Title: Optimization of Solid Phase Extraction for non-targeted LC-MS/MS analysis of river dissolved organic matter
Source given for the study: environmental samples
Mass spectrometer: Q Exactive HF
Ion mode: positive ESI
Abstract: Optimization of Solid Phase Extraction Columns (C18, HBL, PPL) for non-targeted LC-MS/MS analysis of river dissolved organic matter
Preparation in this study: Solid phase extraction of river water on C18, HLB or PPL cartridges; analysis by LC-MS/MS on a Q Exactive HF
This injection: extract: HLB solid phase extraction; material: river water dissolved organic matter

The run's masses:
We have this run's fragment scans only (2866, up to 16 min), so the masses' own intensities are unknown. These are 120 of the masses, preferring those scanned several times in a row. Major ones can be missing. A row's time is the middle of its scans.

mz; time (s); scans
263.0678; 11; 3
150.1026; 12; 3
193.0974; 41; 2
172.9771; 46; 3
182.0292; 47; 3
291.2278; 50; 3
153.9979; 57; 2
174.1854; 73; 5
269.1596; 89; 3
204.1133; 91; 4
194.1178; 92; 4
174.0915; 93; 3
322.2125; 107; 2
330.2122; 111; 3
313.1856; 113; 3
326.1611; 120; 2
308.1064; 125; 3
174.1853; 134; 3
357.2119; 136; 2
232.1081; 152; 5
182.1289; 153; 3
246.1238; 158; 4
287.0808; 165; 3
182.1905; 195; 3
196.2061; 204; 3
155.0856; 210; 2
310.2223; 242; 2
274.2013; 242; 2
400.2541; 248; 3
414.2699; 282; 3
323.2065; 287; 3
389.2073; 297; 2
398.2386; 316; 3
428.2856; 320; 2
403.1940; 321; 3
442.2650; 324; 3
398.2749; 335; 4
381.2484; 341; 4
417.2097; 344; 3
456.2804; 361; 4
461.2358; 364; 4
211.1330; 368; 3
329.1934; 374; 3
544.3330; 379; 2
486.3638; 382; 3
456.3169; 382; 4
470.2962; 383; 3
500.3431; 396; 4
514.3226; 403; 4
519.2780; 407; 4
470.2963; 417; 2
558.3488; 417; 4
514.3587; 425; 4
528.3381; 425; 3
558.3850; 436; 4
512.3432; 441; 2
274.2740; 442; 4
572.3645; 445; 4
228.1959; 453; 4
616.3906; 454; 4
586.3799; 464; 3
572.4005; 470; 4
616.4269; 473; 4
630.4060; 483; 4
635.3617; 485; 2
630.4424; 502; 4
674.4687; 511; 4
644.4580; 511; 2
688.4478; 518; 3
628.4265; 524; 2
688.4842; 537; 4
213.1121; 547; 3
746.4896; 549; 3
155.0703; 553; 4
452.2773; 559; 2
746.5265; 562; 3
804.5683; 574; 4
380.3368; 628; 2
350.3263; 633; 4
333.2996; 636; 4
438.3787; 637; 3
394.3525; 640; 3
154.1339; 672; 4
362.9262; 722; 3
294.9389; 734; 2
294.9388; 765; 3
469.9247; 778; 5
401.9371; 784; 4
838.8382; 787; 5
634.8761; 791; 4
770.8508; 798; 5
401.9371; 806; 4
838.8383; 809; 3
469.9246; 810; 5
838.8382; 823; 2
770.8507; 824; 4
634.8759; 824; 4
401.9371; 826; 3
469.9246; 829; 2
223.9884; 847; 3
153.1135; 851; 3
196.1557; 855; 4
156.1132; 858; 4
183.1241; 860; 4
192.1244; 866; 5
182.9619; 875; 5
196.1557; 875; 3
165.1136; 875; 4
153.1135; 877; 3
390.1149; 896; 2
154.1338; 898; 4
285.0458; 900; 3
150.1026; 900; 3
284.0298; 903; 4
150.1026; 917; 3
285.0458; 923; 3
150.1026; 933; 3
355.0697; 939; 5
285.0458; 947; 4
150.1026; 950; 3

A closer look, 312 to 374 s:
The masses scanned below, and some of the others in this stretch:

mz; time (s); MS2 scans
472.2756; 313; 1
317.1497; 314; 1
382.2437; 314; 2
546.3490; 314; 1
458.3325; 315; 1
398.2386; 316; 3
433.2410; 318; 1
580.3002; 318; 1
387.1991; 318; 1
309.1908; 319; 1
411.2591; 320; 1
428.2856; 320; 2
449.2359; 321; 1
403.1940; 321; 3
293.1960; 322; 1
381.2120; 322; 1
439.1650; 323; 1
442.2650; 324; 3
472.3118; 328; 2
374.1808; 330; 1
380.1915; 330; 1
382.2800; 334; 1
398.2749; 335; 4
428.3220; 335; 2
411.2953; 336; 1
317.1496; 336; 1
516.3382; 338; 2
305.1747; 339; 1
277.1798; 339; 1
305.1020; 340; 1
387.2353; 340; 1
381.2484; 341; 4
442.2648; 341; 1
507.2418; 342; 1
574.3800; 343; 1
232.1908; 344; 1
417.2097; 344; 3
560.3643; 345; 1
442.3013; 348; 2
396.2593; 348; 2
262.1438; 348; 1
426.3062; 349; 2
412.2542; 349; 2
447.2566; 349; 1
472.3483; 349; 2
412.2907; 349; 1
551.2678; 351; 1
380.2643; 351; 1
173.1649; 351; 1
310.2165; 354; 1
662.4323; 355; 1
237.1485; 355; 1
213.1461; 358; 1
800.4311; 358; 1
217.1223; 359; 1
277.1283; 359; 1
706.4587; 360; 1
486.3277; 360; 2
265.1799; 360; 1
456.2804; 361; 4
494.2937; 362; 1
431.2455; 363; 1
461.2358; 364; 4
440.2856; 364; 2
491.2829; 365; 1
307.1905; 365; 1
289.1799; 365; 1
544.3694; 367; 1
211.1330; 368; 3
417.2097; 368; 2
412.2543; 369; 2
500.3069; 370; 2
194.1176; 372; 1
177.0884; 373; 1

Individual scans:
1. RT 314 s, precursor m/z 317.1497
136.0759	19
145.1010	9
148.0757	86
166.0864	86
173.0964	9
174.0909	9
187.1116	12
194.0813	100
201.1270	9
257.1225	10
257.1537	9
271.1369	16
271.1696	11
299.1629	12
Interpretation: Composition C17H21N2O4+; not identified further.
Assigned peaks:
201.1270: C14H17O+
194.0813: C10H12NO3+
187.1116: C13H15O+
174.0909: C11H12NO+
173.0964: C12H13O+
166.0864: C9H12NO2+
148.0757: C9H10NO+
145.1010: C11H13+
136.0759: C8H10NO+

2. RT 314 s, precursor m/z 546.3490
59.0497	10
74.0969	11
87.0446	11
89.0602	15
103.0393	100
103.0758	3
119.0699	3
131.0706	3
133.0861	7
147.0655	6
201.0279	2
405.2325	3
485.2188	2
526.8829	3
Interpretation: C24H52NO12+; most likely C24H48O12 as [M+NH4]+. No structure assigned. Likely class: Carboxylic acids and derivatives.
Ranked candidates for C24H48O12 [M+NH4]+:
CC(C)(C)OC(=O)COCCOCCOCCOCCOCCOCCOCCOCCOCCO: 0.49
none of these: 0.51
Assigned peaks:
147.0655: C6H11O4+
133.0861: C6H13O3+
103.0393: C4H7O3+
89.0602: C4H9O2+
87.0446: C4H7O2+
59.0497: C3H7O+

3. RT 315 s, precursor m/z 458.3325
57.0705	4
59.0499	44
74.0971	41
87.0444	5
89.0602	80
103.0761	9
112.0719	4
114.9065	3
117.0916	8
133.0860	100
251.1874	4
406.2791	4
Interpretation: Composition C21H48NO9+; not identified further. Likely class: Organooxygen compounds.
Assigned peaks:
133.0860: C6H13O3+
117.0916: C6H13O2+
103.0761: C5H11O2+
89.0602: C4H9O2+
87.0444: C4H7O2+
59.0499: C3H7O+

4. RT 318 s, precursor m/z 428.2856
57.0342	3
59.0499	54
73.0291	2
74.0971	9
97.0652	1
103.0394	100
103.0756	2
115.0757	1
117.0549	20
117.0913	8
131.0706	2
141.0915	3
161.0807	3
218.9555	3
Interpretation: Tentatively COCCOCCOCCOCCOCCOCCOCC(=O)OC(C)(C)C (C19H38O9, [M+NH4]+).
Ranked candidates for C19H38O9 [M+NH4]+:
COCCOCCOCCOCCOCCOCCOCC(=O)OC(C)(C)C: 0.66
none of these: 0.34
Assigned peaks:
117.0913: C6H13O2+
117.0549: C5H9O3+
103.0394: C4H7O3+
59.0499: C3H7O+

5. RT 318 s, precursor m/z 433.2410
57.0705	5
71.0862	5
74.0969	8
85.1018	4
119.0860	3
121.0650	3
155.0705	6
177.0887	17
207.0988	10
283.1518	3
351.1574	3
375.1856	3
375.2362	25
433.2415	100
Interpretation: Elutes with scan 4, and the two masses fit one molecule, C19H38O9, as [M+NH4]+ there and [M+Na]+ here. Tentatively COCCOCCOCCOCCOCCOCCOCC(=O)OC(C)(C)C (C19H38O9, [M+Na]+). Likely class: Carboxylic acids and derivatives. Another ion of the same compound would help confirm this.
Assigned peaks:
433.2415: C19H38NaO9+ precursor
375.2362: C17H36NaO7+ loss of C2H2O2
283.1518: C13H24NaO5+
155.0705: C8H11O3+
121.0650: C8H9O+
119.0860: C9H11+
85.1018: C6H13+
71.0862: C5H11+
57.0705: C4H9+

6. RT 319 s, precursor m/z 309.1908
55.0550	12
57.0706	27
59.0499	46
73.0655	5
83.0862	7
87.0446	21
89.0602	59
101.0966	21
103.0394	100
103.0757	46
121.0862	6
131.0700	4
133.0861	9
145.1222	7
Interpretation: C14H29O7+; most likely C14H28O7 as [M+H]+. No structure assigned.
Ranked candidates for C14H28O7 [M+H]+:
2-[2-[2-[2-(2-butoxyethoxy)ethoxy]ethoxy]ethoxy]acetic acid, CCCCOCCOCCOCCOCCOCC(=O)O: 0.41
none of these: 0.59
Assigned peaks:
145.1222: C8H17O2+
133.0861: C6H13O3+
131.0700: C6H11O3+
121.0862: C5H13O3+
103.0757: C5H11O2+
103.0394: C4H7O3+
101.0966: C6H13O+
89.0602: C4H9O2+
87.0446: C4H7O2+
83.0862: C6H11+
73.0655: C4H9O+
59.0499: C3H7O+
57.0706: C4H9+
55.0550: C4H7+

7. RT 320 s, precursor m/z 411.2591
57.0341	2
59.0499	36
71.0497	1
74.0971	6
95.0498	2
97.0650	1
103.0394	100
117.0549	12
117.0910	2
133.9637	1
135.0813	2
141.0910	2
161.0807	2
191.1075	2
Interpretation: Appears at about the same time as scan 4, and the two masses fit one molecule, C19H38O9, as [M+NH4]+ there and [M+H]+ here. So this ion is probably C19H39O9+.
Assigned peaks:
117.0549: C5H9O3+
103.0394: C4H7O3+
59.0499: C3H7O+

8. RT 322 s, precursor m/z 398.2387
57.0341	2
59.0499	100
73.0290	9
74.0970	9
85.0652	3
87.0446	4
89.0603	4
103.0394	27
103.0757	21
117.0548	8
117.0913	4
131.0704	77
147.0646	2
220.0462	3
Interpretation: C17H36NO9+; most likely C17H32O9 as [M+NH4]+. No structure assigned.
Assigned peaks:
131.0704: C6H11O3+
117.0548: C5H9O3+
103.0757: C5H11O2+
103.0394: C4H7O3+
87.0446: C4H7O2+
73.0290: C3H5O2+
59.0499: C3H7O+

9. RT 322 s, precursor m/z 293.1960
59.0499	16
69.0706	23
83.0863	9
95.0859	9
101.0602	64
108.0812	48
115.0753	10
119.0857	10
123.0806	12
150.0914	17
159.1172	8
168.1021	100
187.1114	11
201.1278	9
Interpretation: Best ion formula, uncertain: C14H29O6+. Some main peaks are unassigned, so the spectrum may be mixed.

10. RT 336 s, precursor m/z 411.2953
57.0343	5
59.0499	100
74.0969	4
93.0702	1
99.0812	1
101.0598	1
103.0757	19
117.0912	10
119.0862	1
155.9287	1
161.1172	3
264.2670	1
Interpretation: C20H43O8+; most likely C20H42O8 as [M+H]+. No structure assigned.
Assigned peaks:
117.0912: C6H13O2+
103.0757: C5H11O2+
59.0499: C3H7O+
57.0343: C3H5O+

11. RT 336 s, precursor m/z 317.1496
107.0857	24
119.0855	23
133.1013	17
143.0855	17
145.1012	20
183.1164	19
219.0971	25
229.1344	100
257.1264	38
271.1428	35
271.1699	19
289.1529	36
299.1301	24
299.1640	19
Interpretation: Best ion formula, uncertain: C17H21N2O4+.
Assigned peaks:
229.1344: C14H17N2O+ loss of C3H4O3
183.1164: C14H15+
145.1012: C11H13+
143.0855: C11H11+
133.1013: C10H13+
119.0855: C9H11+
107.0857: C8H11+

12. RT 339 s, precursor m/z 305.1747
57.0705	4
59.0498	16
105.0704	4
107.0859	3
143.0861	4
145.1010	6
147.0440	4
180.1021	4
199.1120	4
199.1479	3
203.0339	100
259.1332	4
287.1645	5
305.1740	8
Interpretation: Composition C18H25O4+; not identified further. Some main peaks are unassigned, so the spectrum may be mixed.

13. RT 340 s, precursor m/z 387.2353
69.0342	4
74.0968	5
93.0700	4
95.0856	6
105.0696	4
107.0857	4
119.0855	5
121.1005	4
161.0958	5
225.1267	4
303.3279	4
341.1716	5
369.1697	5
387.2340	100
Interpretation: C18H36NaO7+; most likely C18H36O7 as [M+Na]+. No structure assigned. Another ion of the same compound would help confirm this.
Assigned peaks:
387.2340: C18H36NaO7+ precursor
161.0958: C11H13O+
121.1005: C9H13+
119.0855: C9H11+
107.0857: C8H11+
105.0696: C8H9+
95.0856: C7H11+
93.0700: C7H9+
69.0342: C4H5O+

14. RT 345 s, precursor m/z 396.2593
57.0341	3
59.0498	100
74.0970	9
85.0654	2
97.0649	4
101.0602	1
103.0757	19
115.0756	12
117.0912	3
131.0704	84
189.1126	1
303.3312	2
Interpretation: C18H38NO8+; most likely C18H34O8 as [M+NH4]+. No structure assigned.
Assigned peaks:
131.0704: C6H11O3+
115.0756: C6H11O2+
103.0757: C5H11O2+
59.0498: C3H7O+

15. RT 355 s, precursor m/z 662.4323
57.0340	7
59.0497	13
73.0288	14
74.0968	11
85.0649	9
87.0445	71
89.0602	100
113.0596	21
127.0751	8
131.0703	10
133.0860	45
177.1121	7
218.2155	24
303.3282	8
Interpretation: C30H64NO14+; most likely C30H60O14 as [M+NH4]+. No structure assigned.
Ranked candidates for C30H60O14 [M+NH4]+:
C=CCOCCOCCOCCOCCOCCOCCOCCOCCOCCOCCOCCOCCOCCOC: 0.18
COCCOCCOCCOCCOCCOCCOCCOCCOCCOCCOCCOCCC(=O)OC(C)(C)C: 0.04
CCOC(=O)CCOCCOCCOCCOCCOCCOCCOCCOCCOCCOCCOCCOC(C)C: 0.03
none of these: 0.75
Assigned peaks:
177.1121: C8H17O4+
133.0860: C6H13O3+
131.0703: C6H11O3+
127.0751: C7H11O2+
113.0596: C6H9O2+
89.0602: C4H9O2+
87.0445: C4H7O2+
85.0649: C5H9O+
73.0288: C3H5O2+
59.0497: C3H7O+
57.0340: C3H5O+

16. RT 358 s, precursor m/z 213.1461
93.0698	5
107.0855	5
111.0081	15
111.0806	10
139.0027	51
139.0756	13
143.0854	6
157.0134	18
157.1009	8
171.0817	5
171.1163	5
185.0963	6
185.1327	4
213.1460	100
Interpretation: Small ions: 139.0756 C8H11O2+. No formula scored well. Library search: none.

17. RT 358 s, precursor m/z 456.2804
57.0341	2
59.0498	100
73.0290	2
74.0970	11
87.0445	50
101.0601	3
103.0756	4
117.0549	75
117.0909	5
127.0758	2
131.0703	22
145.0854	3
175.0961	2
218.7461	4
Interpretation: C20H42NO10+; most likely C20H38O10 as [M+NH4]+. No structure assigned.
Assigned peaks:
131.0703: C6H11O3+
117.0909: C6H13O2+
117.0549: C5H9O3+
87.0445: C4H7O2+
59.0498: C3H7O+

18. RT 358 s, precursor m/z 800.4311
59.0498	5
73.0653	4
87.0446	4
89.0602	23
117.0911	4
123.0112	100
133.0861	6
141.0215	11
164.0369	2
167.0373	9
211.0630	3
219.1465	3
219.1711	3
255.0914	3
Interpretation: Small ions: 133.0861 C6H13O3+, 89.0602 C4H9O2+. Often a marker: 89.0602 (polyethylene glycol unit); isomers are possible. No formula scored well. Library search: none.

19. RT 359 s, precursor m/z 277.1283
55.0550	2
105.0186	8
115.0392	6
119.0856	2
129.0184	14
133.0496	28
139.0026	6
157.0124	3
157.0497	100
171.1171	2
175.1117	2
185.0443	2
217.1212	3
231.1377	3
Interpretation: Tentatively Triethyl citrate, CCOC(=O)CC(O)(CC(=O)OCC)C(=O)OCC (C12H20O7, [M+H]+).
Ranked candidates for C12H20O7 [M+H]+:
Triethyl citrate, CCOC(=O)CC(O)(CC(=O)OCC)C(=O)OCC: 0.61
none of these: 0.39
Assigned peaks:
157.0497: C7H9O4+
133.0496: C5H9O4+
129.0184: C5H5O4+
115.0392: C5H7O3+
105.0186: C3H5O4+

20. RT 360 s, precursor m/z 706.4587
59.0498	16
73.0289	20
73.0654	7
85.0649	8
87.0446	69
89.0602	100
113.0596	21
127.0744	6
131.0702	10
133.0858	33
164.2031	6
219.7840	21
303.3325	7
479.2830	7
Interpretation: Best ion formula, uncertain: C32H68NO15+.
Assigned peaks:
133.0858: C6H13O3+
131.0702: C6H11O3+
113.0596: C6H9O2+
89.0602: C4H9O2+
87.0446: C4H7O2+
85.0649: C5H9O+
73.0654: C4H9O+
73.0289: C3H5O2+
59.0498: C3H7O+

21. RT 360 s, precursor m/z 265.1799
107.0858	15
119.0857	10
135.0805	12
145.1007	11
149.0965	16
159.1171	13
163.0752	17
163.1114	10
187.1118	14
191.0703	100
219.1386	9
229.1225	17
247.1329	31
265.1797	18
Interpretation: Best ion formula, uncertain: C16H25O3+. The call may need more than this one scan. Some main peaks are unassigned, so the spectrum may be mixed.

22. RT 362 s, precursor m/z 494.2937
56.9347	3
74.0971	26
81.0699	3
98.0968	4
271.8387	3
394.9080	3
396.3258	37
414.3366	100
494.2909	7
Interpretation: Best ion formula, uncertain: C27H44NO5S+.
Assigned peaks:
494.2909: C27H44NO5S+ precursor
414.3366: C27H44NO2+ loss of SO3
396.3258: C27H42NO+ loss of H2O4S
74.0971: C4H12N+

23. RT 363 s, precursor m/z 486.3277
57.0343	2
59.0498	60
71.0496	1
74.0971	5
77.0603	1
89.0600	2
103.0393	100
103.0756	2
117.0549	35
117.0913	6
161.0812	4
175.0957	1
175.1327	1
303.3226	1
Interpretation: C22H48NO10+; most likely C22H44O10 as [M+NH4]+. No structure assigned. Likely class: Carboxylic acids and derivatives.
Ranked candidates for C22H44O10 [M+NH4]+:
COCCOCCOCCOCCOCCOCCOCCOCCC(=O)OC(C)(C)C: 0.22
CCOCCOCCOCCOCCOCCOCCOCCOCC(=O)OC(C)(C)C: 0.07
COCCOCCCOCCOCCOCCOCCOCCOCC(=O)OC(C)(C)C (in silico): 0.03
none of these: 0.68
Assigned peaks:
117.0913: C6H13O2+
117.0549: C5H9O3+
103.0393: C4H7O3+
59.0498: C3H7O+

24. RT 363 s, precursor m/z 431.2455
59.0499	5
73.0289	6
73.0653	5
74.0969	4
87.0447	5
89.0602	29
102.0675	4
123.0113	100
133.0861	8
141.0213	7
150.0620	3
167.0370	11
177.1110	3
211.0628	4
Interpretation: Small ions: 133.0861 C6H13O3+, 89.0602 C4H9O2+, 73.0289 C3H5O2+. Often a marker: 89.0602 (polyethylene glycol unit); isomers are possible. No formula scored well. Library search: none.

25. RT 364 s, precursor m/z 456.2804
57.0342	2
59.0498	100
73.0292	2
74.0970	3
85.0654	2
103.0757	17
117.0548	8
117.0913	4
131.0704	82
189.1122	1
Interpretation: C20H42NO10+; most likely C20H38O10 as [M+NH4]+. No structure assigned.
Assigned peaks:
131.0704: C6H11O3+
117.0913: C6H13O2+
117.0548: C5H9O3+
103.0757: C5H11O2+
59.0498: C3H7O+

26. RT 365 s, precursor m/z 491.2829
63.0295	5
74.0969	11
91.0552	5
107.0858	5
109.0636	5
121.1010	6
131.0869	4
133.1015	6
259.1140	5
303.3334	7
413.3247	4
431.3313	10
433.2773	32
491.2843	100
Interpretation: Comes out with scan 23, and the two masses fit one molecule, C22H44O10, as [M+NH4]+ there and [M+Na]+ here. So this ion is probably C22H44NaO10+.

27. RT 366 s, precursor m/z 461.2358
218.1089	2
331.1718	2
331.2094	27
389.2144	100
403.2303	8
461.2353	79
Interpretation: Elutes with scan 17, and the two masses fit one molecule, C20H38O10, as [M+NH4]+ there and [M+Na]+ here. That would make the ion C20H38NaO10+.
Ranked candidates for C20H38O10 [M+Na]+:
CC(COC(C)COC(C)COC(C)COC(C)COC(C)C(=O)O)OCC(=O)O (in silico): 0.12
C=CCOCCOCCOCCOCCOCCOCCOCCOCCC(=O)O: 0.07
none of these: 0.81
Assigned peaks:
461.2353: C20H38NaO10+ precursor
403.2303: C18H36NaO8+ loss of C2H2O2
389.2144: C17H34NaO8+ loss of C3H4O2
331.2094: C15H32NaO6+

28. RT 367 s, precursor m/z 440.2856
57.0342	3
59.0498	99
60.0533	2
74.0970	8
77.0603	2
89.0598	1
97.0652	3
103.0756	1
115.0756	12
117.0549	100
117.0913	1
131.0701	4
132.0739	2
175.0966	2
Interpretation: C20H42NO9+; most likely C20H38O9 as [M+NH4]+. No structure assigned.
Assigned peaks:
131.0701: C6H11O3+
117.0549: C5H9O3+
115.0756: C6H11O2+
59.0498: C3H7O+

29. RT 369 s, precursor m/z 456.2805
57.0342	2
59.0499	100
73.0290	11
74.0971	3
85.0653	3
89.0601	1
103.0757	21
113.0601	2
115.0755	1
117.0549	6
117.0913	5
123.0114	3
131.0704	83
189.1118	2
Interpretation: C20H42NO10+; most likely C20H38O10 as [M+NH4]+. No structure assigned.
Assigned peaks:
131.0704: C6H11O3+
117.0913: C6H13O2+
117.0549: C5H9O3+
103.0757: C5H11O2+
73.0290: C3H5O2+
59.0499: C3H7O+

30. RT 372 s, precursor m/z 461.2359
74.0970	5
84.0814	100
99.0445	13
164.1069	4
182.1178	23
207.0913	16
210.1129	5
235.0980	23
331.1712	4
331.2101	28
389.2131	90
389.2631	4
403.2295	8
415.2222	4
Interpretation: This mass peaks at the same time as that of scan 17, and the two masses fit one molecule, C20H38O10, as [M+NH4]+ there and [M+Na]+ here. Without that clue: Small ions: 99.0445 C5H7O2+, 84.0814 C5H10N+, 74.0970 C4H12N+. Often a marker: 84.0814 (lysine or pipecolate immonium); isomers are possible. No formula scored well. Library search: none.

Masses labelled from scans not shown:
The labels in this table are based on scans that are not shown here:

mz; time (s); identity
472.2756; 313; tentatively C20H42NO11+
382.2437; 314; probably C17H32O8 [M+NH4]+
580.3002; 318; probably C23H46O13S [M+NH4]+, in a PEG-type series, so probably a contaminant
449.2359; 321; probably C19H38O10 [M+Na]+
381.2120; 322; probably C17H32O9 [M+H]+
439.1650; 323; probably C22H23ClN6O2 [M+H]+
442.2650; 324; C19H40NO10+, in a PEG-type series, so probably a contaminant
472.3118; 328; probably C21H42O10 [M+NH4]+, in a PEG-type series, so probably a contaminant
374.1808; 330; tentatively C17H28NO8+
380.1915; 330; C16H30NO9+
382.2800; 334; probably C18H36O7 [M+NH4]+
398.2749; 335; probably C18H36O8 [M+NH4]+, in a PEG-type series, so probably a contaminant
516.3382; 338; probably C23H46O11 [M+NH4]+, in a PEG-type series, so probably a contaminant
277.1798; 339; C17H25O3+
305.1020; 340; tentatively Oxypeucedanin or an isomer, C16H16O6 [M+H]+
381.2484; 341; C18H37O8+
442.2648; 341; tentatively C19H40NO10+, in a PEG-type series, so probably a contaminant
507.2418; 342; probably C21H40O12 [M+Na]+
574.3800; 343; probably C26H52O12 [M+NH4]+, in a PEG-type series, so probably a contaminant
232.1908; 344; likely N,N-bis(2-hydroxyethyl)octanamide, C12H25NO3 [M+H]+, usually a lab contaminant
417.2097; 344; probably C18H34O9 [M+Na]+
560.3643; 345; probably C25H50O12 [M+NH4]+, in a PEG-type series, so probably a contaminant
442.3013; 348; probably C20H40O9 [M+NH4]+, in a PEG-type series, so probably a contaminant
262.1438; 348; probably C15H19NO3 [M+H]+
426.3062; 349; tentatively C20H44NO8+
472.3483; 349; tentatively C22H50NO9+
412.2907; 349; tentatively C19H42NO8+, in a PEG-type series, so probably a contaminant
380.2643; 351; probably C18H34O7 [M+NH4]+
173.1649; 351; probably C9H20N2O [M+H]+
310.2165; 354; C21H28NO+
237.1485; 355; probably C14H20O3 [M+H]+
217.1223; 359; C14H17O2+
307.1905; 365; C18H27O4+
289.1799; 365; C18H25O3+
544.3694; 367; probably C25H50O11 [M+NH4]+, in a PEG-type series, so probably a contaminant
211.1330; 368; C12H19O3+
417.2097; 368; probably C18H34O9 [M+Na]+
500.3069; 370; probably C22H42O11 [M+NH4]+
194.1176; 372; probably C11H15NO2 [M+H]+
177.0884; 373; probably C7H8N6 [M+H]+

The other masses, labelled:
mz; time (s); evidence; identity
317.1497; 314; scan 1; C17H21N2O4+
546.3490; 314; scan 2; probably C24H48O12 [M+NH4]+, in a PEG-type series, so probably a contaminant
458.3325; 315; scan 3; C21H48NO9+, in a PEG-type series, so probably a contaminant
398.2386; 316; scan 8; probably C17H32O9 [M+NH4]+, in a PEG-type series, so probably a contaminant
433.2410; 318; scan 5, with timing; probably [M+Na]+ of the molecule that gives 428.2856 (tentatively COCCOCCOCCOCCOCCOCCOCC(=O)OC(C)(C)C), usually a lab contaminant
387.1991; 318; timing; probably [M+Na]+ of the molecule that gives 382.2437 (C17H32O8)
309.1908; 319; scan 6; probably C14H28O7 [M+H]+
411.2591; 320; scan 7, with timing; probably [M+H]+ of the molecule that gives 428.2856 (tentatively COCCOCCOCCOCCOCCOCCOCC(=O)OC(C)(C)C), usually a lab contaminant
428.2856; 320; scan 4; tentatively COCCOCCOCCOCCOCCOCCOCC(=O)OC(C)(C)C, C19H38O9 [M+NH4]+, usually a lab contaminant
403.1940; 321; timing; probably [M+Na]+ of the molecule that gives 398.2386 (C17H32O9), in a PEG-type series, so probably a contaminant
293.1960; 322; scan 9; tentatively C14H29O6+ (the spectrum may be mixed)
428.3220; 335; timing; probably [M+NH4]+ of the molecule that gives 411.2953 (C20H42O8)
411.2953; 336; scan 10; probably C20H42O8 [M+H]+
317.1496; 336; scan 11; tentatively C17H21N2O4+
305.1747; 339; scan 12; probably C18H25O4+ (the spectrum may be mixed)
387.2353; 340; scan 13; probably C18H36O7 [M+Na]+
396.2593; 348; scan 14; probably C18H34O8 [M+NH4]+
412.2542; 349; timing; probably [M+NH4]+ of the molecule that gives 417.2097 (C18H34O9)
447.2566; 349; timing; probably [M+Na]+ of the molecule that gives 442.3013 (C20H40O9), in a PEG-type series, so probably a contaminant
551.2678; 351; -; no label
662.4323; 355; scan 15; probably C30H60O14 [M+NH4]+, in a PEG-type series, so probably a contaminant
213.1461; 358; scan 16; no label
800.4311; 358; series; probably an ethoxylated polymer, one of a series with steps of C2H4O
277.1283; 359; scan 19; tentatively Triethyl citrate, C12H20O7 [M+H]+, usually a lab contaminant
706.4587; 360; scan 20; tentatively C32H68NO15+, in a PEG-type series, so probably a contaminant
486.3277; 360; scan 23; probably C22H44O10 [M+NH4]+, in a PEG-type series, so probably a contaminant
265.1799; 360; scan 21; tentatively C16H25O3+ (the spectrum may be mixed)
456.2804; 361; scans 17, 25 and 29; probably C20H38O10 [M+NH4]+
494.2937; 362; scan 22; tentatively C27H44NO5S+
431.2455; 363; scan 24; no label
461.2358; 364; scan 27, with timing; probably [M+Na]+ of the molecule that gives 456.2804 (C20H38O10)
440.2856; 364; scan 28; probably C20H38O9 [M+NH4]+
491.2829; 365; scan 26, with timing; probably [M+Na]+ of the molecule that gives 486.3277 (C22H44O10), in a PEG-type series, so probably a contaminant
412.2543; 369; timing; probably [M+NH4]+ of the molecule that gives 417.2097 (C18H34O9)

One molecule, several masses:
- At 314 s, 2 masses probably come from one molecule, C17H32O8: 382.2437 [M+NH4]+ and 387.1991 [M+Na]+.
- At 316 s, 2 masses probably come from one molecule, C17H32O9, in a PEG-type series, so probably a contaminant: 398.2386 [M+NH4]+ and 403.1940 [M+Na]+.
- At 320 s, 3 masses probably come from one molecule, tentatively COCCOCCOCCOCCOCCOCCOCC(=O)OC(C)(C)C (C19H38O9), usually a lab contaminant: 428.2856 [M+NH4]+, 411.2591 [M+H]+ and 433.2410 [M+Na]+.
- At 336 s, 2 masses probably come from one molecule, C20H42O8: 411.2953 [M+H]+ and 428.3220 [M+NH4]+.
- At 344 s, 2 masses probably come from one molecule, C18H34O9: 417.2097 [M+Na]+ and 412.2542 [M+NH4]+.
- At 348 s, 2 masses probably come from one molecule, C20H40O9, in a PEG-type series, so probably a contaminant: 442.3013 [M+NH4]+ and 447.2566 [M+Na]+.
- At 360 s, 2 masses probably come from one molecule, C22H44O10, in a PEG-type series, so probably a contaminant: 486.3277 [M+NH4]+ and 491.2829 [M+Na]+.
- At 361 s, 2 masses probably come from one molecule, C20H38O10: 456.2804 [M+NH4]+ and 461.2358 [M+Na]+.
- At 368 s, 2 masses probably come from one molecule, C18H34O9: 417.2097 [M+Na]+ and 412.2543 [M+NH4]+.